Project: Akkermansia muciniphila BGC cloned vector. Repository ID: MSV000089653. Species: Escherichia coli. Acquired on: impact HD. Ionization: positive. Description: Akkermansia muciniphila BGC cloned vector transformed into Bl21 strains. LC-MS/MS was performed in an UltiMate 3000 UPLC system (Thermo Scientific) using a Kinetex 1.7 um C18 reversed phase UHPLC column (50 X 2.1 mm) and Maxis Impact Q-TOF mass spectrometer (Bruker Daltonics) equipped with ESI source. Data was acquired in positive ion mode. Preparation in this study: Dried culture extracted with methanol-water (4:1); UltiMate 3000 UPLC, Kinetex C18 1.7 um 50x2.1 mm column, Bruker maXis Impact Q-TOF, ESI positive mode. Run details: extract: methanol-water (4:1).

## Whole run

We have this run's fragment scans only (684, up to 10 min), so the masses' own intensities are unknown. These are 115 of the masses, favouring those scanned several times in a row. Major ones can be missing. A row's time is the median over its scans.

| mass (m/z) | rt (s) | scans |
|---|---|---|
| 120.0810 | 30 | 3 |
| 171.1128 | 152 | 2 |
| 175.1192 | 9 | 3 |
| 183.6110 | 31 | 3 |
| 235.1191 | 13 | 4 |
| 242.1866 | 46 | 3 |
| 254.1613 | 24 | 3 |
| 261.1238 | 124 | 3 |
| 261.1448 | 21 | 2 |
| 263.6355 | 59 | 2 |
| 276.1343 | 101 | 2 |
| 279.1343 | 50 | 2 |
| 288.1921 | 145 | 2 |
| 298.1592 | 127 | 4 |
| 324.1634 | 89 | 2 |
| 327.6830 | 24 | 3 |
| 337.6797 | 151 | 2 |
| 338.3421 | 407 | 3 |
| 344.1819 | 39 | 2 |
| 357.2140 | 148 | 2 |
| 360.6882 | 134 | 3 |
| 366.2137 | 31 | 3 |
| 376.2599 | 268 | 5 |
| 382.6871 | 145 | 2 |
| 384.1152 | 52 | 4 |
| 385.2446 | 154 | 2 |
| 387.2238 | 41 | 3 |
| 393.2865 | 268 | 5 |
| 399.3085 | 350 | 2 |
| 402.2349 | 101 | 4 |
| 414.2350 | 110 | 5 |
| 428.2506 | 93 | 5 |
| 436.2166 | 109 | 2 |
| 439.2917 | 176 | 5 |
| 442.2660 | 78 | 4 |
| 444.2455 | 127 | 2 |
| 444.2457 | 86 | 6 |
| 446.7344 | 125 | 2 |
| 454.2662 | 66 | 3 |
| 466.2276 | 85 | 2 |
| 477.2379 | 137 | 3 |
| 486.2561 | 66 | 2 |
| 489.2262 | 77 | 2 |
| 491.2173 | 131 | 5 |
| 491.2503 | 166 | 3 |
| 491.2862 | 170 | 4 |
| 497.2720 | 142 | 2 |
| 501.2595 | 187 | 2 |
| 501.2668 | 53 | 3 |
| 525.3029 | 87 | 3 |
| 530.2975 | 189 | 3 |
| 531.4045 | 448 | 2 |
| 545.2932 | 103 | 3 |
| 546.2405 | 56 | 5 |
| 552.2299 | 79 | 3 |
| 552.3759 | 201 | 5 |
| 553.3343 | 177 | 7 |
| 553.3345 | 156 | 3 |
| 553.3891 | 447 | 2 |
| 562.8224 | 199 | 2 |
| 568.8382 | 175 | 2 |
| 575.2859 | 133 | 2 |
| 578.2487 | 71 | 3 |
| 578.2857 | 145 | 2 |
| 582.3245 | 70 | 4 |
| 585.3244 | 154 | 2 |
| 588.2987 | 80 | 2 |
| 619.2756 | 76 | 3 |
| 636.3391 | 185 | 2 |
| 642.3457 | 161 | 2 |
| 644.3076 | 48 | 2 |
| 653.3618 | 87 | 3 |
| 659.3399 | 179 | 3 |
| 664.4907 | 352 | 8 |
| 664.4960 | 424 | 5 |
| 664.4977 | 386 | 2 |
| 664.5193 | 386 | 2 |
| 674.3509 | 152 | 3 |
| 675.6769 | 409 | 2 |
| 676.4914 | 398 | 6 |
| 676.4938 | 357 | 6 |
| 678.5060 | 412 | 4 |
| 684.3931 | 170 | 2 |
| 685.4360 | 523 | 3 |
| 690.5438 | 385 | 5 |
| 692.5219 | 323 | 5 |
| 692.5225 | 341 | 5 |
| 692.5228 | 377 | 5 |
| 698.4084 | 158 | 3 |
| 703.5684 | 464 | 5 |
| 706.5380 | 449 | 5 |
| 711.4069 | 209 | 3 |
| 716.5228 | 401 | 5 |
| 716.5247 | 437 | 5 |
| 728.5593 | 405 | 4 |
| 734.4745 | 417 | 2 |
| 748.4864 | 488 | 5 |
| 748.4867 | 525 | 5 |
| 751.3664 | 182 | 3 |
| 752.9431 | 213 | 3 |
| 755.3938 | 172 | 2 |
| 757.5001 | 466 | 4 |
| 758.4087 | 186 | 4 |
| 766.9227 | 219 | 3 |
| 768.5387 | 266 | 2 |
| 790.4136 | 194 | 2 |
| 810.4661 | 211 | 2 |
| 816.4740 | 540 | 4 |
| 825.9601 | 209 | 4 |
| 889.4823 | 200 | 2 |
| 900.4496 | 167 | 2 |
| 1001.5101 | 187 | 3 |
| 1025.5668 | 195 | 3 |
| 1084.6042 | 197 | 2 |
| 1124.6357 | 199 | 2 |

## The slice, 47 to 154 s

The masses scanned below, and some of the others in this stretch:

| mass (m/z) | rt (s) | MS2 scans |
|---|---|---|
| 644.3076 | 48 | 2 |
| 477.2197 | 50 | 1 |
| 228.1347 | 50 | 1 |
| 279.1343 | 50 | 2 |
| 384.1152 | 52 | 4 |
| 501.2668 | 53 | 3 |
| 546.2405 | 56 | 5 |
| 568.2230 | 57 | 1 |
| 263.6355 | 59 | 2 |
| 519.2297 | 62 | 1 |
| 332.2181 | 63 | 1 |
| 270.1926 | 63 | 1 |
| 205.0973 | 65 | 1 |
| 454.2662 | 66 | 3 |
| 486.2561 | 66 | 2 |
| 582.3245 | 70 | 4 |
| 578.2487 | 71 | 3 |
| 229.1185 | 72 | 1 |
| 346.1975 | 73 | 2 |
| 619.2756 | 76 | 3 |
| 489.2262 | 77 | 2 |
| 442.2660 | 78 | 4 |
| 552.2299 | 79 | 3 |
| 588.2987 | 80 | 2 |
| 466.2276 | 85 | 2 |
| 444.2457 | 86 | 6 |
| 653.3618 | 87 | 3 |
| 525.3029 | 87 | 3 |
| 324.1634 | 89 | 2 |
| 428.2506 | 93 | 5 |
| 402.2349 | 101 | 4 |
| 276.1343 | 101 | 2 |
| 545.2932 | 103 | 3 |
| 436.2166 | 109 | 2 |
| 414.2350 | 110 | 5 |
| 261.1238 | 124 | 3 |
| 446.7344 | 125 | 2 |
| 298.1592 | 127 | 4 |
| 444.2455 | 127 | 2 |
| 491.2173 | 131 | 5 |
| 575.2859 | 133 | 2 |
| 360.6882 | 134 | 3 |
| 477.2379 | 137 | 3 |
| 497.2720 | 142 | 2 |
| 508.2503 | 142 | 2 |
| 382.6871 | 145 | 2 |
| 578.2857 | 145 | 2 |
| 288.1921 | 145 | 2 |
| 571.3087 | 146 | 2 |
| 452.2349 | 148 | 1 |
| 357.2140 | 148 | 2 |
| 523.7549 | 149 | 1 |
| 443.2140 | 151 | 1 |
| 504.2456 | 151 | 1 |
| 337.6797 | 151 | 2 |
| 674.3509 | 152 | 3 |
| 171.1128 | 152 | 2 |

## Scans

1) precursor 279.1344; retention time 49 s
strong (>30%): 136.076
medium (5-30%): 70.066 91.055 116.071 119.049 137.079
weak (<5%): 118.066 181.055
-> C14H18N2O4, seen as [M+H]+. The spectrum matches tyrosyl-proline, NC(Cc1ccc(O)cc1)C(=O)N1CCCC1C(=O)O (MSI level 2).
Peaks:
70.066 C4H8N+ pyrrolinium (proline/pyrrolidine immonium)
91.055 C7H7+ benzyl/tropylium
116.071 C5H10NO2+
118.066 C8H8N+
119.049 C8H7O+
136.076 C8H10NO+ tyrosine immonium

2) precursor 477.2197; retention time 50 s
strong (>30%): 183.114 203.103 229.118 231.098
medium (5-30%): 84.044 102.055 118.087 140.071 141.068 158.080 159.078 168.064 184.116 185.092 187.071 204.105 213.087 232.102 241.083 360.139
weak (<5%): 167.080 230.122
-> Ion C19H33N4O10+, likely [M+H]+ of C19H32N4O10; structure open. Class: Polypeptides.
Peaks:
84.044 C4H6NO+
102.055 C4H8NO2+
118.087 C5H12NO2+
140.071 C7H10NO2+
159.078 C6H11N2O3+
168.064 C6H8N4O2+•
183.114 C9H15N2O2+
185.092 C8H13N2O3+
187.071 C7H11N2O4+
203.103 C8H15N2O4+
213.087 C9H13N2O4+
229.118 C10H17N2O4+
231.098 C9H15N2O5+
241.083 C10H13N2O5+
Chance of each structure for C19H32N4O10 [M+H]+:
CC(C)C(NC(=O)C(CCC(=O)O)NC(=O)C(CCC(=O)O)NC(=O)C(N)C(C)O)C(=O)O (in silico): 0.14
something else: 0.86

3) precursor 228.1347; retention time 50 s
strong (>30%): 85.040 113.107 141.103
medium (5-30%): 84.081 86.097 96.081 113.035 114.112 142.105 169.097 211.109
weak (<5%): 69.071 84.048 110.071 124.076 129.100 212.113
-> Ion C10H18N3O3+, likely [M+H]+ of C10H17N3O3; structure open.
Peaks:
84.081 C5H10N+
85.040 C3H5N2O+
86.097 C5H12N+
96.081 C6H10N+
110.071 C5H8N3+
113.035 C4H5N2O2+
113.107 C6H13N2+
124.076 C7H10NO+
141.103 C7H13N2O+ (loss of C3H5NO2)
169.097 C8H13N2O2+ (loss of C2H5NO)
211.109 C10H15N2O3+ (loss of NH3)
Chance of each structure for C10H17N3O3 [M+H]+:
Cordycedipeptide A, CCC(C)C1NC(=O)C(CC(N)=O)NC1=O: 0.38
CC(C)CC1NC(=O)C(CC(N)=O)NC1=O: 0.18
something else: 0.44

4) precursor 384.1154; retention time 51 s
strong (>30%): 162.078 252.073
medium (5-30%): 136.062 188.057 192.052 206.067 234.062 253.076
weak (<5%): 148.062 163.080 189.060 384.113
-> Level 2: S-N6-succinyladenosine | C14H17N5O8 | [M+H]+ | O=C(O)CC(Nc1ncnc2c1ncn2C1OC(CO)C(O)C1O)C(=O)O.
Peaks:
136.062 C5H6N5+ protonated adenine
148.062 C6H6N5+
162.078 C7H8N5+
188.057 C8H6N5O+
252.073 C9H10N5O4+
384.113 C14H18N5O8+ precursor

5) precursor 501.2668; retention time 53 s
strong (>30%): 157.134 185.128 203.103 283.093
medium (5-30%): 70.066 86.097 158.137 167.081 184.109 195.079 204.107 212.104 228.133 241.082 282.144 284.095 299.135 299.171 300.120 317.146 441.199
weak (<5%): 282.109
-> Ion C21H37N6O8+, likely [M+H]+ of C21H36N6O8; structure open. Class: Polypeptides.
Peaks:
86.097 C5H12N+
157.134 C8H17N2O+
184.109 C8H14N3O2+
185.128 C9H17N2O2+
203.103 C8H15N2O4+
212.104 C9H14N3O3+
241.082 C10H13N2O5+
282.109 C12H16N3O5+
283.093 C12H15N2O6+
299.135 C12H19N4O5+
300.120 C12H18N3O6+
317.146 C12H21N4O6+
441.199 C19H29N4O8+ (loss of C2H8N2)
Chance of each structure for C21H36N6O8 [M+H]+:
CC(C)CC(NC(=O)C(C)N)C(=O)NC(CC(N)=O)C(=O)N1CCCC1C(=O)NC(CO)C(=O)O (in silico): 0.07
CCC(C)C(NC(=O)C(C)N)C(=O)NC(CC(N)=O)C(=O)N1CCCC1C(=O)NC(CO)C(=O)O (in silico): 0.04
something else: 0.89

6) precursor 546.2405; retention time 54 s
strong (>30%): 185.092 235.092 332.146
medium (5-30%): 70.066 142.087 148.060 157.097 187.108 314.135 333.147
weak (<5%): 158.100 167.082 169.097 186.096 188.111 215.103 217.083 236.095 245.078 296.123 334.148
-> Ion C22H36N5O11+, likely [M+H]+ of C22H35N5O11; structure open. Class: Polypeptides.
Peaks:
142.087 C7H12NO2+
148.060 C5H10NO4+
157.097 C7H13N2O2+
185.092 C8H13N2O3+
187.108 C8H15N2O3+
217.083 C8H13N2O5+
235.092 C8H15N2O6+
314.135 C13H20N3O6+
332.146 C13H22N3O7+
Chance of each structure for C22H35N5O11 [M+H]+:
CC(C)C(NC(=O)C(N)CC(=O)O)C(=O)N1CCCC1C(=O)NC(CO)C(=O)NC(CCC(=O)O)C(=O)O (in silico): 0.22
something else: 0.78

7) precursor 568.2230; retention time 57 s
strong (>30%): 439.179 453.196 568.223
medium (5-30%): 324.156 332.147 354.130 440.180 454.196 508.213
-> Appears at about the same time as scan 6, and the two masses fit one molecule, C22H35N5O11, as [M+H]+ there and [M+Na]+ here. The ion is then C22H35N5NaO11+.
Peaks:
324.156 C15H22N3O5+
332.147 C16H23NNaO5+
354.130 C15H20N3O7+
439.179 C17H28N4NaO8+
453.196 C18H30N4NaO8+
568.223 C22H35N5NaO11+ precursor

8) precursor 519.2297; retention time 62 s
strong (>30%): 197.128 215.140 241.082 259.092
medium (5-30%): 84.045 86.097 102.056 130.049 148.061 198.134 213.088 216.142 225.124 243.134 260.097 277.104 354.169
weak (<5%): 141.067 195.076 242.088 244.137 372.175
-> Ion C21H35N4O11+, likely [M+H]+ of C21H34N4O11; structure open.
Peaks:
84.045 C4H6NO+
86.097 C5H12N+
102.056 C4H8NO2+
130.049 C5H8NO3+
148.061 C5H10NO4+
213.088 C9H13N2O4+
215.140 C10H19N2O3+
225.124 C11H17N2O3+
241.082 C10H13N2O5+
243.134 C11H19N2O4+
277.104 C10H17N2O7+
Chance of each structure for C21H34N4O11 [M+H]+:
CC(C)CC(NC(=O)C(N)CCC(=O)O)C(=O)NC(CCC(=O)O)C(=O)NC(CCC(=O)O)C(=O)O (in silico): 0.15
something else: 0.85

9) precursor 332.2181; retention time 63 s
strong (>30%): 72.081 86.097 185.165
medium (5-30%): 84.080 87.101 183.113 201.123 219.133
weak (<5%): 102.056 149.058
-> Ion C15H30N3O5+, likely [M+H]+ of C15H29N3O5; structure open.
Peaks:
72.081 C4H10N+
86.097 C5H12N+
102.056 C4H8NO2+
183.113 C9H15N2O2+
185.165 C10H21N2O+
201.123 C9H17N2O3+

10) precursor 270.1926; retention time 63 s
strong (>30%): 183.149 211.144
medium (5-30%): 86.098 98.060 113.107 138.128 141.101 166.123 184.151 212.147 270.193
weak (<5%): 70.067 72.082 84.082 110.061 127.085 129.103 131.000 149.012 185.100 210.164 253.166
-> Ion C12H24N5O2+, likely [M+H]+ of C12H23N5O2; structure open.
Peaks:
98.060 C5H8NO+
110.061 C6H8NO+
113.107 C6H13N2+
138.128 C9H16N+
166.123 C10H16NO+
183.149 C10H19N2O+ (loss of C2H5N3O)
211.144 C11H19N2O2+ (loss of CH5N3)
253.166 C12H21N4O2+ (loss of NH3)
270.193 C12H24N5O2+ precursor
Chance of each structure for C12H23N5O2 [M+H]+:
cyclo(L-Leu-Arg), CC(C)CC1NC(=O)C(CCCNC(=N)N)NC1=O: 0.44
CCC(C)C1NC(=O)C(CCCNC(=N)N)NC1=O (in silico): 0.07
something else: 0.49

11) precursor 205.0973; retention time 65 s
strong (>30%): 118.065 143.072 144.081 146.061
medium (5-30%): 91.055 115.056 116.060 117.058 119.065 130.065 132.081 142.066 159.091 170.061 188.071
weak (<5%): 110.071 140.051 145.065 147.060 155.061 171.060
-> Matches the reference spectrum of Tryptophan. Formula C11H12N2O2, ion [M+H]+, structure NC(Cc1c[nH]c2ccccc12)C(=O)O.
Peaks:
91.055 C7H7+
117.058 C8H7N+•
118.065 C8H8N+ (loss of C3H5NO2)
130.065 C9H8N+ indolylmethyl (quinolinium)
132.081 C9H10N+ (loss of C2H3NO2)
142.066 C10H8N+ (loss of CH5NO2)
143.072 C10H9N+•
144.081 C10H10N+ (loss of CH3NO2)
146.061 C9H8NO+ (loss of C2H5NO)
170.061 C11H8NO+ (loss of H2O + NH3)
188.071 C11H10NO2+ (loss of NH3)

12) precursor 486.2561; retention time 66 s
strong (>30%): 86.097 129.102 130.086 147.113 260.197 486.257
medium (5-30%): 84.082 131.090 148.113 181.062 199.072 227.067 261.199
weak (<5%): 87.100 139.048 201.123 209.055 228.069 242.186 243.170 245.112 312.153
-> Composition C21H36N5O8+; not identified further.
Peaks:
84.082 C5H10N+
86.097 C5H12N+
129.102 C6H13N2O+
130.086 C6H12NO2+
147.113 C6H15N2O2+
148.113 C10H14N+
181.062 C8H9N2O3+
199.072 C8H11N2O4+
227.067 C9H11N2O5+
242.186 C12H24N3O2+
260.197 C12H26N3O3+
486.257 C21H36N5O8+ precursor
Chance of each structure for C21H35N5O8 [M+H]+:
CC(C)CC(NC(=O)C(CC(=O)O)NC(=O)C1CCC(=O)N1)C(=O)NC(CCCCN)C(=O)O (in silico): 0.12
CCC(C)C(NC(=O)C(CC(=O)O)NC(=O)C1CCC(=O)N1)C(=O)NC(CCCCN)C(=O)O (in silico): 0.03
something else: 0.85

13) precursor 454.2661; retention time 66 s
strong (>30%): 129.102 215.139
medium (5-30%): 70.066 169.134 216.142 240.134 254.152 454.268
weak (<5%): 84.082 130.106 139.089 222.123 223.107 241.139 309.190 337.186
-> Ion C21H36N5O6+, likely [M+H]+ of C21H35N5O6; structure open. Class: Polypeptides.
Peaks:
70.066 C4H8N+
84.082 C5H10N+
129.102 C6H13N2O+
169.134 C9H17N2O+
215.139 C10H19N2O3+
240.134 C11H18N3O3+
454.268 C21H36N5O6+ precursor
Chance of each structure for C21H35N5O6 [M+H]+:
CC(C)C(NC(=O)C1CCCN1C(=O)C(CCCCN)NC(=O)C1CCC(=O)N1)C(=O)O (in silico): 0.22
something else: 0.78

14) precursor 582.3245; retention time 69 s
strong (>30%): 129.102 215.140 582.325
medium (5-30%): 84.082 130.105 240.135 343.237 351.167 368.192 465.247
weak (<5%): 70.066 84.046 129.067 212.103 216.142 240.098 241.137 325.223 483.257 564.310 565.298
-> Ion C26H44N7O8+, likely [M+H]+ of C26H43N7O8; structure open. Class: Polypeptides.
Peaks:
84.082 C5H10N+
129.102 C6H13N2O+
215.140 C10H19N2O3+
240.098 C10H14N3O4+
240.135 C11H18N3O3+
351.167 C16H23N4O5+
465.247 C21H33N6O6+
582.325 C26H44N7O8+ precursor

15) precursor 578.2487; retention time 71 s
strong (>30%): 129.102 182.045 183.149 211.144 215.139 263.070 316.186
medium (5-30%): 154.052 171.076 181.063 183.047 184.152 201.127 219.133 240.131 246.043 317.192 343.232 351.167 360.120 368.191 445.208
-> Ion C23H40N5O10S+, likely [M+H]+ of C23H39N5O10S; structure open. Class: Polypeptides.
Peaks:
129.102 C6H13N2O+
171.076 C7H11N2O3+
182.045 C8H8NO4+
183.149 C10H19N2O+
201.127 C14H17O+
211.144 C11H19N2O2+
215.139 C10H19N2O3+
240.131 C6H18N5O5+
360.120 C9H22N5O8S+

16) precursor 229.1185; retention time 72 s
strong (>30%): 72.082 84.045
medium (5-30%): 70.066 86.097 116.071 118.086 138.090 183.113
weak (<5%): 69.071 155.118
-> Ion C10H17N2O4+, likely [M+H]+ of C10H16N2O4; structure open.
Peaks:
70.066 C4H8N+
72.082 C4H10N+
84.045 C4H6NO+
86.097 C5H12N+
116.071 C5H10NO2+
118.086 C5H12NO2+
183.113 C9H15N2O2+ (loss of CH2O2)
Chance of each structure for C10H16N2O4 [M+H]+:
Pyroglutamylvaline, CC(C)C(NC(=O)C1CCC(=O)N1)C(=O)O: 0.24
Hydroxyprolyl-Proline, O=C(O)C1CCCN1C(=O)C1CC(O)CN1: 0.03
CC(C)C(N)C(=O)N1C(=O)CCC1C(=O)O: 0.03
something else: 0.70

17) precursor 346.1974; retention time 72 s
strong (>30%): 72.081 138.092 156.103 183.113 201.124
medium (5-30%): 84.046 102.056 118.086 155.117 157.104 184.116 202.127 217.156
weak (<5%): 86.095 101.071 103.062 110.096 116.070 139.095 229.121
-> Ion C15H28N3O6+, likely [M+H]+ of C15H27N3O6; structure open. Class: Polypeptides.
Peaks:
72.081 C4H10N+
102.056 C4H8NO2+
118.086 C5H12NO2+
138.092 C8H12NO+
155.117 C8H15N2O+
156.103 C8H14NO2+
183.113 C9H15N2O2+
201.124 C9H17N2O3+
217.156 C10H21N2O3+
Chance of each structure for C15H27N3O6 [M+H]+:
Glu-Val-Val, CC(C)C(NC(=O)C(NC(=O)C(N)CCC(=O)O)C(C)C)C(=O)O: 0.49
Val-Glu-Val, CC(C)C(N)C(=O)NC(CCC(=O)O)C(=O)NC(C(=O)O)C(C)C: 0.06
something else: 0.45

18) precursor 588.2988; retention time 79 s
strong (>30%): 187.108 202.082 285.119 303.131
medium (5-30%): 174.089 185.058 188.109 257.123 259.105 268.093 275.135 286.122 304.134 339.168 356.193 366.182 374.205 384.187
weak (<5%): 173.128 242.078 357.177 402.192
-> Ion C24H42N7O10+, likely [M+H]+ of C24H41N7O10; structure open.
Peaks:
185.058 C8H5N6+
187.108 C8H15N2O3+
202.082 C7H12N3O4+
257.123 C9H21O8+
259.105 C9H15N4O5+
268.093 C11H14N3O5+
275.135 C10H19N4O5+
303.131 C11H19N4O6+
366.182 C21H24N3O3+
374.205 C15H28N5O6+

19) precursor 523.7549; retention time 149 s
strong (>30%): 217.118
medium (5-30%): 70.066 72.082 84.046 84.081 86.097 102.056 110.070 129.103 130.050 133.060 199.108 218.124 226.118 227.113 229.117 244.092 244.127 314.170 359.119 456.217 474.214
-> By mass alone: 130.050 C5H8NO3+, 102.056 C4H8NO2+, 84.081 C5H10N+. Formula: undetermined. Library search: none.

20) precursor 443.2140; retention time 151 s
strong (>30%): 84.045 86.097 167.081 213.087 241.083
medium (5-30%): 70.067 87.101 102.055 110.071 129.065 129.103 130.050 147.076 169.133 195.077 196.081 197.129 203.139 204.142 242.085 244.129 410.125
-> Ion formula probably C19H31N4O8+.
Peaks:
84.045 C4H6NO+
86.097 C5H12N+
102.055 C4H8NO2+
110.071 C5H8N3+
129.065 C5H9N2O2+
129.103 C6H13N2O+
130.050 C5H8NO3+
147.076 C5H11N2O3+
167.081 C8H11N2O2+
169.133 C9H17N2O+
195.077 C9H11N2O3+
197.129 C10H17N2O2+
203.139 C9H19N2O3+
213.087 C9H13N2O4+
241.083 C10H13N2O5+
244.129 C10H18N3O4+

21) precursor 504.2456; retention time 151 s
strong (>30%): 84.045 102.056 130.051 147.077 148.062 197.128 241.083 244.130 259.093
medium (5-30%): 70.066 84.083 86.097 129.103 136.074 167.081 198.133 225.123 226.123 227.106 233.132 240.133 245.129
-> Ion formula probably C24H34N5O7+. The call may need more than this one scan.
Peaks:
70.066 C4H8N+
84.045 C4H6NO+
86.097 C5H12N+
102.056 C4H8NO2+
129.103 C6H13N2O+
130.051 C5H8NO3+
147.077 C5H11N2O3+
148.062 C6H6N5+
167.081 C8H11N2O2+
197.128 C10H17N2O2+
225.123 C11H17N2O3+
226.123 C15H16NO+
227.106 C15H15O2+
233.132 C18H17+
241.083 C10H13N2O5+
244.130 C10H18N3O4+
245.129 C14H17N2O2+
259.093 C10H15N2O6+
Chance of each structure for C24H33N5O7 [M+H]+:
NC(=O)CCC(NC(=O)C1CCCN1C(=O)C(Cc1ccc(O)cc1)NC(=O)C1CCCN1)C(=O)O (in silico): 0.11
something else: 0.89

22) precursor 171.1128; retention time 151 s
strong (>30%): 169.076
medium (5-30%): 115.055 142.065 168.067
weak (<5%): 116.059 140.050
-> Ion formula probably C8H15N2O2+. Possibly formed in the source. Much of the strong signal is not assigned to this ion.

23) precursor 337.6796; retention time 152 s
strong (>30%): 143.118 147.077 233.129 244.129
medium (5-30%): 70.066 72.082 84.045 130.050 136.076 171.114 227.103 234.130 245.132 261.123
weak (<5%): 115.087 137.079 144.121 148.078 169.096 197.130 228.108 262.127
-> By mass alone: 136.076 C8H10NO+, 130.050 C5H8NO3+, 84.045 C4H6NO+. Possible markers: 136.076 (tyrosine immonium). Formula: undetermined. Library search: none.

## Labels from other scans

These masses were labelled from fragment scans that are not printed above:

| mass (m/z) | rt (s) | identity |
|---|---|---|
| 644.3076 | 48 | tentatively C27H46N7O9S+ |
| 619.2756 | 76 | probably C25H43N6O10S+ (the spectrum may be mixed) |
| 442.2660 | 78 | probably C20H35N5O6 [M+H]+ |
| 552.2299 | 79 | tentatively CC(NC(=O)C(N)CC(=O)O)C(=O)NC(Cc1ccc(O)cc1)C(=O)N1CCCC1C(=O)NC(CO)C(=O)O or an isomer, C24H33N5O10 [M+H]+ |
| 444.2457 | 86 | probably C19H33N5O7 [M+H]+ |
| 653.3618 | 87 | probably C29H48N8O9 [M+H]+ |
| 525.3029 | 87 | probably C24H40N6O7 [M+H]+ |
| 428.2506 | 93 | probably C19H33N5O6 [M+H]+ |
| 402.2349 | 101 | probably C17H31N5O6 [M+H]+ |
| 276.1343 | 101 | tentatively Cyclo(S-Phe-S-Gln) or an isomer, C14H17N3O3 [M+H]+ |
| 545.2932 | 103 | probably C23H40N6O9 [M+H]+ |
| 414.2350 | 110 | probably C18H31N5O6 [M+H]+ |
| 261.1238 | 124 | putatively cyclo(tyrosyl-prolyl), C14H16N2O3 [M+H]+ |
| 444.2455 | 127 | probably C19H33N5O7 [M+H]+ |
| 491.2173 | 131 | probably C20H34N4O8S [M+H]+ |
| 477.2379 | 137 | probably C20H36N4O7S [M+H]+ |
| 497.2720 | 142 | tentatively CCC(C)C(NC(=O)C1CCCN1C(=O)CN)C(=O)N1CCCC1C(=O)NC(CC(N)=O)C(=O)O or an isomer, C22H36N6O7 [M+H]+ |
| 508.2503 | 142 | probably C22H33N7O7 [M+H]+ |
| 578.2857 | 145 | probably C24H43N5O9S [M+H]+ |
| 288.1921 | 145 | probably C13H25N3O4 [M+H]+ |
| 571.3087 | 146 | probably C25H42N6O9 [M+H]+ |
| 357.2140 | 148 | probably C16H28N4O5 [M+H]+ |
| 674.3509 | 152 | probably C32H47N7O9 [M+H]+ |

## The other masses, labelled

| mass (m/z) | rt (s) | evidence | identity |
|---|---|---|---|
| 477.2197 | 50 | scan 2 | probably C19H32N4O10 [M+H]+ |
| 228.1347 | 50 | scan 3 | probably C10H17N3O3 [M+H]+ |
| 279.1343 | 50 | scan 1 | putatively tyrosyl-proline, C14H18N2O4 [M+H]+ |
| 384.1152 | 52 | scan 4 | putatively S-N6-succinyladenosine, C14H17N5O8 [M+H]+ |
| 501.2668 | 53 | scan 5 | probably C21H36N6O8 [M+H]+ |
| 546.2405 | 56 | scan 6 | probably C22H35N5O11 [M+H]+ |
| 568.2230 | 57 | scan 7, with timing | probably [M+Na]+ of the molecule that gives 546.2405 (C22H35N5O11) |
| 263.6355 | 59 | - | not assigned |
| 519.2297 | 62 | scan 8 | probably C21H34N4O11 [M+H]+ |
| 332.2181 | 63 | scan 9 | probably C15H29N3O5 [M+H]+ |
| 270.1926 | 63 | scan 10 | probably C12H23N5O2 [M+H]+ |
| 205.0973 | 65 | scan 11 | putatively Tryptophan, C11H12N2O2 [M+H]+ |
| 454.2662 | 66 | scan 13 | probably C21H35N5O6 [M+H]+ |
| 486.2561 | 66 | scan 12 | C21H36N5O8+ |
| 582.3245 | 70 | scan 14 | probably C26H43N7O8 [M+H]+ |
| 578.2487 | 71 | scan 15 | probably C23H39N5O10S [M+H]+ |
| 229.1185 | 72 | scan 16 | probably C10H16N2O4 [M+H]+ |
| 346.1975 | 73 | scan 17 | probably C15H27N3O6 [M+H]+ |
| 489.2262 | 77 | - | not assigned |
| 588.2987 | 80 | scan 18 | probably C24H41N7O10 [M+H]+ |
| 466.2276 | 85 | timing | probably [M+Na]+ of the molecule that gives 444.2457 (C19H33N5O7) |
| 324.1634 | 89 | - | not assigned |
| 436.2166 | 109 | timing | probably [M+Na]+ of the molecule that gives 414.2350 (C18H31N5O6) |
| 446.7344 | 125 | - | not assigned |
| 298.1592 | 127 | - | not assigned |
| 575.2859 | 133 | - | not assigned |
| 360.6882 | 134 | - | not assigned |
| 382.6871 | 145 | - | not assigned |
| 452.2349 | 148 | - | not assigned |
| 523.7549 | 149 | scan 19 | not assigned |
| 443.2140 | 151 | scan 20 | tentatively C19H31N4O8+ |
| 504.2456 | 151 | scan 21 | tentatively C24H34N5O7+ |
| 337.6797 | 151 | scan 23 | not assigned |
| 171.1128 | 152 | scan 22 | tentatively C8H15N2O2+ (the spectrum may be mixed) |

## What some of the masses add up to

- At 56 s, 2 masses probably come from one molecule, C22H35N5O11: 546.2405 [M+H]+ and 568.2230 [M+Na]+.
- At 86 s, 2 masses probably come from one molecule, C19H33N5O7: 444.2457 [M+H]+ and 466.2276 [M+Na]+.
- At 110 s, 2 masses probably come from one molecule, C18H31N5O6: 414.2350 [M+H]+ and 436.2166 [M+Na]+.